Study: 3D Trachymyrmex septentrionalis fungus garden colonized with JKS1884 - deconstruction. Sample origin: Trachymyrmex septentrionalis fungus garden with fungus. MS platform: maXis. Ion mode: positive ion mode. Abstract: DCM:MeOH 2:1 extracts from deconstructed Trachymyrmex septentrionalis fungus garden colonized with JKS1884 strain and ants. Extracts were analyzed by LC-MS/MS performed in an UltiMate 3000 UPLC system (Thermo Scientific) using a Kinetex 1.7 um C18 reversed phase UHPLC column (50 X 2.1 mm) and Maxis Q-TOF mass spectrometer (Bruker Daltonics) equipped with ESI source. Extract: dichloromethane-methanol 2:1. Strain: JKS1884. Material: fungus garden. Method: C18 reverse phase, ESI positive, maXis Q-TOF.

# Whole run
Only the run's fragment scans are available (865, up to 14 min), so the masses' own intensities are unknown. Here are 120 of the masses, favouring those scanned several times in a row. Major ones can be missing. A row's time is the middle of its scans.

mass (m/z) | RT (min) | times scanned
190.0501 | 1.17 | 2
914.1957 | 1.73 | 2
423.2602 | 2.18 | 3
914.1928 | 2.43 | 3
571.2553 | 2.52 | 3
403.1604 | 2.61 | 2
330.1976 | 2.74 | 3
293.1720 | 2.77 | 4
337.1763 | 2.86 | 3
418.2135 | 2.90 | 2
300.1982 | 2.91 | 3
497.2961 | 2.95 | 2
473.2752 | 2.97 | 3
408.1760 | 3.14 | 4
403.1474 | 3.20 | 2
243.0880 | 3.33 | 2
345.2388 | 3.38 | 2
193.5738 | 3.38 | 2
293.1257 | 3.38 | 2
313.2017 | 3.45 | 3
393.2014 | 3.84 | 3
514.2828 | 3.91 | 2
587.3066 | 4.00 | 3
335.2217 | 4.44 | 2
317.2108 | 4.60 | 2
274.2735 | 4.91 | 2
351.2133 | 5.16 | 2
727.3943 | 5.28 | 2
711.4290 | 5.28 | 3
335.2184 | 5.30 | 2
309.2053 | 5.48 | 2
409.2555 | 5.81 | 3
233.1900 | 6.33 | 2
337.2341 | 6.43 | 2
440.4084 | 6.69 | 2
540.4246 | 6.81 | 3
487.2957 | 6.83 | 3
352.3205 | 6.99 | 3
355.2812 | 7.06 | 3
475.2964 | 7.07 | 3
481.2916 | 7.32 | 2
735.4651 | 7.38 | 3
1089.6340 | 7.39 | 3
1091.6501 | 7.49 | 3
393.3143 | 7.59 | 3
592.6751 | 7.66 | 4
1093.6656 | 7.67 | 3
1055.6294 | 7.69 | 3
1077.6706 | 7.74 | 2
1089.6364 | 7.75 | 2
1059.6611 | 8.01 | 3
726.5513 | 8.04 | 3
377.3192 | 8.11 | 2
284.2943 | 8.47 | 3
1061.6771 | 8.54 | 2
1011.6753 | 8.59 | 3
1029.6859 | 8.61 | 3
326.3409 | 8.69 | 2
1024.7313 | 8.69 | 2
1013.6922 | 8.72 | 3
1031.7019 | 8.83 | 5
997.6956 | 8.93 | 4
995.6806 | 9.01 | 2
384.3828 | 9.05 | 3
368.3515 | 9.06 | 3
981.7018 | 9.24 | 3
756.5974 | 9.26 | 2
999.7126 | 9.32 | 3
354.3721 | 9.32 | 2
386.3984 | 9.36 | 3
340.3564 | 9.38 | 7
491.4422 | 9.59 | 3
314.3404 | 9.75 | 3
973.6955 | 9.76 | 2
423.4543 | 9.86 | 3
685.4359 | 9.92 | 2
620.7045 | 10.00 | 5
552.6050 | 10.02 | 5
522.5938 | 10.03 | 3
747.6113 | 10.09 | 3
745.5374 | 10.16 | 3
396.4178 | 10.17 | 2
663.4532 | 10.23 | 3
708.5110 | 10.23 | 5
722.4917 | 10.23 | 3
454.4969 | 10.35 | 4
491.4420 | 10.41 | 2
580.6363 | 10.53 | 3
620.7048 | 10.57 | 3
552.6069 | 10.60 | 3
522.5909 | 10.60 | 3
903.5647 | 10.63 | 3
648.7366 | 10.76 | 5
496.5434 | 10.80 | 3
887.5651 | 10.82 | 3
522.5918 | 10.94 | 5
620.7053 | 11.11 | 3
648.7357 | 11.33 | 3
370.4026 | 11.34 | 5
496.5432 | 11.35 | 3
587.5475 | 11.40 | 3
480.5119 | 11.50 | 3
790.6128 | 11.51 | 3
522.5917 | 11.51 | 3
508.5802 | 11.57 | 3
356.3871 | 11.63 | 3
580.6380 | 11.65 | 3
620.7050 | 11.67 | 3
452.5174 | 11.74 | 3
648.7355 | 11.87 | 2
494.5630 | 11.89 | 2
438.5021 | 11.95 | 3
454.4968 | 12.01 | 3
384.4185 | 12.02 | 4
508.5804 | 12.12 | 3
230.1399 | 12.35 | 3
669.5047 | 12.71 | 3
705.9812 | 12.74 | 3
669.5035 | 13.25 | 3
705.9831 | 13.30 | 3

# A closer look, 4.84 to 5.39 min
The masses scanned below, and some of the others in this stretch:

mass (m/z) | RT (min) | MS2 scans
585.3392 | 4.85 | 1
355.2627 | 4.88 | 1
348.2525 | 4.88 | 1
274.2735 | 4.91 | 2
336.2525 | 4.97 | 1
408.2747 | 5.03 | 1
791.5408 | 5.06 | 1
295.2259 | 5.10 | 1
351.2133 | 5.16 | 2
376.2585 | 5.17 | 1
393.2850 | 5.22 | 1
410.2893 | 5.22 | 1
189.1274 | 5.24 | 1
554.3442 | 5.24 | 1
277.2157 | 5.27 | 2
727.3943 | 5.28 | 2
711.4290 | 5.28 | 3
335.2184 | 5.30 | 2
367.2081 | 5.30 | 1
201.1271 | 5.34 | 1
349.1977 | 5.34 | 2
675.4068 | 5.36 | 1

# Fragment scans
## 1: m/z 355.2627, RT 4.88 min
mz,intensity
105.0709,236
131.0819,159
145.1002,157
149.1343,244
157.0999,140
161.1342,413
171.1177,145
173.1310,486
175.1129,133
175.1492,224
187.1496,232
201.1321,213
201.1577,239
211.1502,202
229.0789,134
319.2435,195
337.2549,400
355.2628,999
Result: Composition C24H35O2+; not identified further.

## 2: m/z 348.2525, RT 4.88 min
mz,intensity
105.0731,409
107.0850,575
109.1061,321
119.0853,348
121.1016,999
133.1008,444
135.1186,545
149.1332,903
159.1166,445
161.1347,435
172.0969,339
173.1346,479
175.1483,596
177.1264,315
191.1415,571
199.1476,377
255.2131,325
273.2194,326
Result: Composition C21H34NO3+; not identified further. A better scan would help confirm this.
Peaks:
- 107.0850 C8H11+
- 119.0853 C9H11+
- 121.1016 C9H13+
- 133.1008 C10H13+
- 149.1332 C11H17+
- 159.1166 C12H15+
- 172.0969 C8H14NO3+
- 175.1483 C13H19+
- 199.1476 C15H19+

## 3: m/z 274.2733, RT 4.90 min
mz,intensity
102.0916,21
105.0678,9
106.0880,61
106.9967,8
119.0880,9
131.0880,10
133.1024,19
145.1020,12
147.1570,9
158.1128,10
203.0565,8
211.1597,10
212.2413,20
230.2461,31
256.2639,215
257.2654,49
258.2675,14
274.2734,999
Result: Composition C16H36NO2+; not identified further. A better scan would help confirm this.
Candidates, with the chance of each:
- Palmitic acid, CCCCCCCCCCCCCCCC(=O)O as [M+NH4]+ (18%)
- Lauryldiethanolamine, CCCCCCCCCCCCN(CCO)CCO as [M+H]+ (9%)
- other (73%)
Peaks:
- 102.0916 C5H12NO+
- 256.2639 C16H34NO+ loss of H2O
- 274.2734 precursor

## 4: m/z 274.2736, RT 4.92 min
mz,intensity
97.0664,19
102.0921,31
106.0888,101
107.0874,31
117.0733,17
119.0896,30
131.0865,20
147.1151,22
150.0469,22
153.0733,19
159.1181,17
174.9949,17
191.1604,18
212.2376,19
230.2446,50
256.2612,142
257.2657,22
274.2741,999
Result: Ion formula probably C16H36NO2+.

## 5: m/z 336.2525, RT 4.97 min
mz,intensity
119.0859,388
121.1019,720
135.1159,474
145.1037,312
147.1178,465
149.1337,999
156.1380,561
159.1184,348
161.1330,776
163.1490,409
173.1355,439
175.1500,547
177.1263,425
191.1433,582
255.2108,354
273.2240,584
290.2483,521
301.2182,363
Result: Ion C20H34NO3+, likely [M+H]+ of C20H33NO3; structure open.
Peaks:
- 119.0859 C9H11+
- 121.1019 C9H13+
- 147.1178 C11H15+
- 149.1337 C11H17+
- 156.1380 C9H18NO+
- 161.1330 C12H17+
- 163.1490 C12H19+
- 191.1433 C13H19O+
- 255.2108 C19H27+
- 290.2483 C19H32NO+ loss of CH2O2
- 301.2182 C20H29O2+ loss of H2O + NH3

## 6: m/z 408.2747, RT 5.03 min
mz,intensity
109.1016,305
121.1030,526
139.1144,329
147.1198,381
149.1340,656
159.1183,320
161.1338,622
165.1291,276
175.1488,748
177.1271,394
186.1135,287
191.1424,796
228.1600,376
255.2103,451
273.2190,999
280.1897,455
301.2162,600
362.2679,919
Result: Ion C23H38NO5+, likely [M+H]+ of C23H37NO5; structure open.
Candidates for C23H37NO5 [M+H]+, with the chance of each:
- C=C1CCC2C(C)(C(=O)O)CCCC2(C)C1CCC(C)CC(=O)NC(C)C(=O)O (in silico) (9%)
- C=C1CCC2C(C)(C(=O)NC(C)C(=O)O)CCCC2(C)C1CCC(C)CC(=O)O (in silico) (3%)
- other (88%)
Peaks:
- 109.1016 C8H13+
- 175.1488 C13H19+
- 177.1271 C12H17O+
- 186.1135 C9H16NO3+
- 191.1424 C13H19O+
- 228.1600 C12H22NO3+
- 255.2103 C19H27+
- 280.1897 C16H26NO3+
- 301.2162 C20H29O2+
- 362.2679 C22H36NO3+ loss of CH2O2

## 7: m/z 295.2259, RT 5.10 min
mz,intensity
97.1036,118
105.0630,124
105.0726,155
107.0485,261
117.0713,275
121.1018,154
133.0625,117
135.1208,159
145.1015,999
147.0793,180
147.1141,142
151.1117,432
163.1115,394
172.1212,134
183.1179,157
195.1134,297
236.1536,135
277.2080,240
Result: Composition C18H31O3+; not identified further.

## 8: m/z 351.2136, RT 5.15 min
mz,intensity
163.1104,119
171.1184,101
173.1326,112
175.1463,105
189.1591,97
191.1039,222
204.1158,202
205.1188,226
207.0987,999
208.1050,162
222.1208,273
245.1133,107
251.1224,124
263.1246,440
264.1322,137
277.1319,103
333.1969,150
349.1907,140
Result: Small ions: 173.1326 C13H17+.

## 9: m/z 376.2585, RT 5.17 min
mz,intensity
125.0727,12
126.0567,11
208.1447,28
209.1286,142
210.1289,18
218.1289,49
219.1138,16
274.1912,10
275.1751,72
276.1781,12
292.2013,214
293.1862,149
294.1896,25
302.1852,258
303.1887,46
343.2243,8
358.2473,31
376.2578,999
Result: Composition C21H34N3O3+; not identified further. Class: Benzene and substituted derivatives.
Peaks:
- 208.1447 C11H18N3O+
- 209.1286 C11H17N2O2+
- 218.1289 C12H16N3O+
- 219.1138 C12H15N2O2+
- 275.1751 C16H23N2O2+
- 292.2013 C16H26N3O2+ loss of C5H8O
- 293.1862 C16H25N2O3+ loss of C5H9N
- 302.1852 C17H24N3O2+ loss of C4H10O
- 376.2578 precursor

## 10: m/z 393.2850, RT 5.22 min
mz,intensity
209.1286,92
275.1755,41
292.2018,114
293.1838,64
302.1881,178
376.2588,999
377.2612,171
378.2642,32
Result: Tentatively CC(C)(C)C(=O)Nc1cc(NC(=O)C(C)(C)C)cc(NC(=O)C(C)(C)C)c1 (C21H33N3O3, [M+NH4]+). Class: Benzene and substituted derivatives.
Candidates for C21H33N3O3 [M+NH4]+, with the chance of each:
- CC(C)(C)C(=O)Nc1cc(NC(=O)C(C)(C)C)cc(NC(=O)C(C)(C)C)c1 (67%)
- N-[3,5-bis(2-methylbutanoylamino)phenyl]-2-methylbutanamide, CCC(C)C(=O)Nc1cc(NC(=O)C(C)CC)cc(NC(=O)C(C)CC)c1 (5%)
- other (28%)
Peaks:
- 209.1286 C11H17N2O2+
- 275.1755 C16H23N2O2+
- 292.2018 C16H26N3O2+
- 302.1881 C19H26O3+•
- 376.2588 C21H34N3O3+ loss of NH3

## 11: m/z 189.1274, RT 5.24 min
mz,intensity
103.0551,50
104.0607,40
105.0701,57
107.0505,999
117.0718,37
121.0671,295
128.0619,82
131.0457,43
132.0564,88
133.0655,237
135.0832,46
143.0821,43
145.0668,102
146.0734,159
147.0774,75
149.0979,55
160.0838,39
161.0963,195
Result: Ion formula probably C13H17O+. This spectrum alone may not be enough to confirm it.

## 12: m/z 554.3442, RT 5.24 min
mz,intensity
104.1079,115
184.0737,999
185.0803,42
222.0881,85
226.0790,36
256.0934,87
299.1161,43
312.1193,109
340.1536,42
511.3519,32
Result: Ion C26H53NO9P+, likely [M+H]+ of C26H52NO9P; structure open. Class: Glycerophospholipids.
Candidates for C26H52NO9P [M+H]+, with the chance of each:
- CC(=O)OC(COCCCCCCCCCCCCCCCC(=O)O)COP(=O)([O-])OCC[N+](C)(C)C (24%)
- CCCCCCCCC1OC1CCCCCCCC(=O)OCC(COP(=O)([O-])OCC[N+](C)(C)C)OO (in silico) (5%)
- other (71%)
Peaks:
- 104.1079 C5H14NO+
- 184.0737 C5H15NO4P+
- 185.0803 C9H13O4+
- 340.1536 C13H27NO7P+

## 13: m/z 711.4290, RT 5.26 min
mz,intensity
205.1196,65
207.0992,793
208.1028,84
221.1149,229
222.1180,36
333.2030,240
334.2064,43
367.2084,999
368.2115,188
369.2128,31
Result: Ion formula probably C36H64NaO12+.
Peaks:
- 205.1196 C11H18NaO2+
- 207.0992 C10H16NaO3+
- 221.1149 C11H18NaO3+
- 333.2030 C18H30NaO4+

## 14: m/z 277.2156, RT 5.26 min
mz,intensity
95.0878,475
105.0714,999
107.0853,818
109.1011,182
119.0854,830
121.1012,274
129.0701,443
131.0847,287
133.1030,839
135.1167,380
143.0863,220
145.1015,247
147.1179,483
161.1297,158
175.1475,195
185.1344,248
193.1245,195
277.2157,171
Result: Composition C18H29O2+; not identified further.
Peaks:
- 107.0853 C8H11+
- 109.1011 C8H13+
- 119.0854 C9H11+
- 121.1012 C9H13+
- 129.0701 C10H9+
- 135.1167 C10H15+
- 143.0863 C11H11+
- 145.1015 C11H13+
- 147.1179 C11H15+
- 175.1475 C13H19+
- 277.2157 precursor

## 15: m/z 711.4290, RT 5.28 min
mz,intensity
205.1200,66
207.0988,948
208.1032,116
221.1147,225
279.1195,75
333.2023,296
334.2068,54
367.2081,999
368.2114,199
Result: Ion formula probably C36H64NaO12+.
Peaks:
- 205.1200 C11H18NaO2+
- 207.0988 C10H16NaO3+
- 221.1147 C11H18NaO3+
- 279.1195 C13H20NaO5+

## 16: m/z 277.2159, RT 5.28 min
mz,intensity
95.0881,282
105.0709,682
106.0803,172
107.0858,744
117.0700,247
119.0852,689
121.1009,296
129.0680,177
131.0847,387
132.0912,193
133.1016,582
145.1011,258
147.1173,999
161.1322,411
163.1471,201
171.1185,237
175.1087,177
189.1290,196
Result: Composition C18H29O2+; not identified further.
Peaks:
- 105.0709 C8H9+
- 107.0858 C8H11+
- 117.0700 C9H9+
- 119.0852 C9H11+
- 121.1009 C9H13+
- 133.1016 C10H13+
- 145.1011 C11H13+
- 147.1173 C11H15+
- 161.1322 C12H17+

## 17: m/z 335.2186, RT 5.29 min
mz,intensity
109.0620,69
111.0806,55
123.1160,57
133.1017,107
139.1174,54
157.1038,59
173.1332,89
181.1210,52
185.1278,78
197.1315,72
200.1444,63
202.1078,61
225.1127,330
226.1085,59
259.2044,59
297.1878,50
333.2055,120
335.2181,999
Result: Ion formula probably C18H32NaO4+.

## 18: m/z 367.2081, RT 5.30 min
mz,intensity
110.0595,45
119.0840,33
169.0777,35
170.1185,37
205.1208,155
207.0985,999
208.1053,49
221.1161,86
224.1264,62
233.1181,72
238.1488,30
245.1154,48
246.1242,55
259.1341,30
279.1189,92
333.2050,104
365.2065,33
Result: A weak lead: FA 18:2;O4, C18H32O6, [M+Na]+.
Peaks:
- 205.1208 C11H18NaO2+
- 207.0985 C10H16NaO3+
- 221.1161 C11H18NaO3+

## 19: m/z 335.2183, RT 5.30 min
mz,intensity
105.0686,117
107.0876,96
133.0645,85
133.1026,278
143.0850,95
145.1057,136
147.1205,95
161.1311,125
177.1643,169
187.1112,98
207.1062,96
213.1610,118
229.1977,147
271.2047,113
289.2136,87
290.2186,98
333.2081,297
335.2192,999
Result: Ion formula probably C18H32NaO4+. A better scan would help confirm this.

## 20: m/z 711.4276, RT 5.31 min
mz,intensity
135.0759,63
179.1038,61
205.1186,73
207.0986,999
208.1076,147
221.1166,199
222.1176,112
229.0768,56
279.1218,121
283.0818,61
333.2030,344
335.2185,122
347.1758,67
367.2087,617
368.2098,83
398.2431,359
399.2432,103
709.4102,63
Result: Comes out with scan 18, and together they fit one molecule, C18H32O6, as [M+Na]+ there and [2M+Na]+ here. A weak lead: FA 18:2;O4, C18H32O6, [2M+Na]+. Another ion of the same compound would help confirm this.
Peaks:
- 179.1038 C9H16NaO2+
- 207.0986 C10H16NaO3+
- 221.1166 C13H17O3+
- 283.0818 C13H15O7+
- 333.2030 C18H30NaO4+
- 335.2185 C18H32NaO4+
- 367.2087 C18H32NaO6+

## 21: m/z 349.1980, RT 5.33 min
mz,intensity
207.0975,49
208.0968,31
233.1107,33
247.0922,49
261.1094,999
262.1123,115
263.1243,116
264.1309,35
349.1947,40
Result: Ion formula probably C18H30NaO5+. Another ion of the same compound would help confirm this.
Peaks:
- 261.1094 C13H18NaO4+ loss of C5H12O

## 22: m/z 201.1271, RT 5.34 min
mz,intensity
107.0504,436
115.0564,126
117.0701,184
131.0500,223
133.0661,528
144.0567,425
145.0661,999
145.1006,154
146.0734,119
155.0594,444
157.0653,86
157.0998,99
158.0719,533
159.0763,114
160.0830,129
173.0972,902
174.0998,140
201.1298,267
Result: Ion formula probably C14H17O+. This spectrum alone may not be enough to confirm it.

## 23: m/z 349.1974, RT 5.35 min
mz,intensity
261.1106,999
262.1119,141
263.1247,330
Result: Ion formula probably C18H30NaO5+. Another ion of the same compound would help confirm this.
Peaks:
- 261.1106 C13H18NaO4+ loss of C5H12O
- 263.1247 C13H20NaO4+ loss of C5H10O

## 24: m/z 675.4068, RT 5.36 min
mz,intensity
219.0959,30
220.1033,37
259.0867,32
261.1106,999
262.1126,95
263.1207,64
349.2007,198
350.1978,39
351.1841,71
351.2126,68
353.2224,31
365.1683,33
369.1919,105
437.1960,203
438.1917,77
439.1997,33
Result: Ion formula probably C36H60NaO10+.
Peaks:
- 261.1106 C13H18NaO4+
- 351.2126 C27H27+
- 369.1919 C19H29O7+

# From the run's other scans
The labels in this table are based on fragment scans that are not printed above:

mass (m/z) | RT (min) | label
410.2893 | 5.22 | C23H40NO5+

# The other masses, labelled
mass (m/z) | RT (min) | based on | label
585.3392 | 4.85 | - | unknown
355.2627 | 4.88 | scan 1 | probably C24H35O2+
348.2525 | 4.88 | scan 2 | probably C21H34NO3+
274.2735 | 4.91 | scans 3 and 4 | probably C16H36NO2+
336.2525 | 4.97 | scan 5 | probably C20H33NO3 [M+H]+
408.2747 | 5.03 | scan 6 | probably C23H37NO5 [M+H]+
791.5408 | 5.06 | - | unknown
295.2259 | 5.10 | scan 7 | probably C18H31O3+
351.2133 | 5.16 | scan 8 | unknown
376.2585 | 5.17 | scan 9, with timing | probably [M+H]+ of the molecule that gives 393.2850 (C21H33N3O3), usually a lab contaminant
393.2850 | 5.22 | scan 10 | tentatively CC(C)(C)C(=O)Nc1cc(NC(=O)C(C)(C)C)cc(NC(=O)C(C)(C)C)c1, C21H33N3O3 [M+NH4]+, usually a lab contaminant
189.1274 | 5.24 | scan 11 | tentatively C13H17O+
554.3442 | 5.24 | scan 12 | probably C26H52NO9P [M+H]+
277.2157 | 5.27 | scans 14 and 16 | C18H29O2+
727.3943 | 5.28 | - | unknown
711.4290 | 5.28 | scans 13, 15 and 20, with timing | probably [2M+Na]+ of the molecule that gives 367.2081 (tentatively FA 18:2;O4)
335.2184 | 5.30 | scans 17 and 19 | tentatively C18H32NaO4+
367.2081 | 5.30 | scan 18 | tentatively FA 18:2;O4, C18H32O6 [M+Na]+
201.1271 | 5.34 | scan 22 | tentatively C14H17O+
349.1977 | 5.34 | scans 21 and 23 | tentatively C18H30NaO5+
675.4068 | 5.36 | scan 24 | tentatively C36H60NaO10+

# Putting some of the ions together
- At 5.22 min, 2 masses probably come from one molecule, tentatively CC(C)(C)C(=O)Nc1cc(NC(=O)C(C)(C)C)cc(NC(=O)C(C)(C)C)c1 (C21H33N3O3), usually a lab contaminant: 393.2850 [M+NH4]+ and 376.2585 [M+H]+.
- At 5.30 min, 2 masses probably come from one molecule, tentatively FA 18:2;O4 (C18H32O6): 367.2081 [M+Na]+ and 711.4290 [2M+Na]+.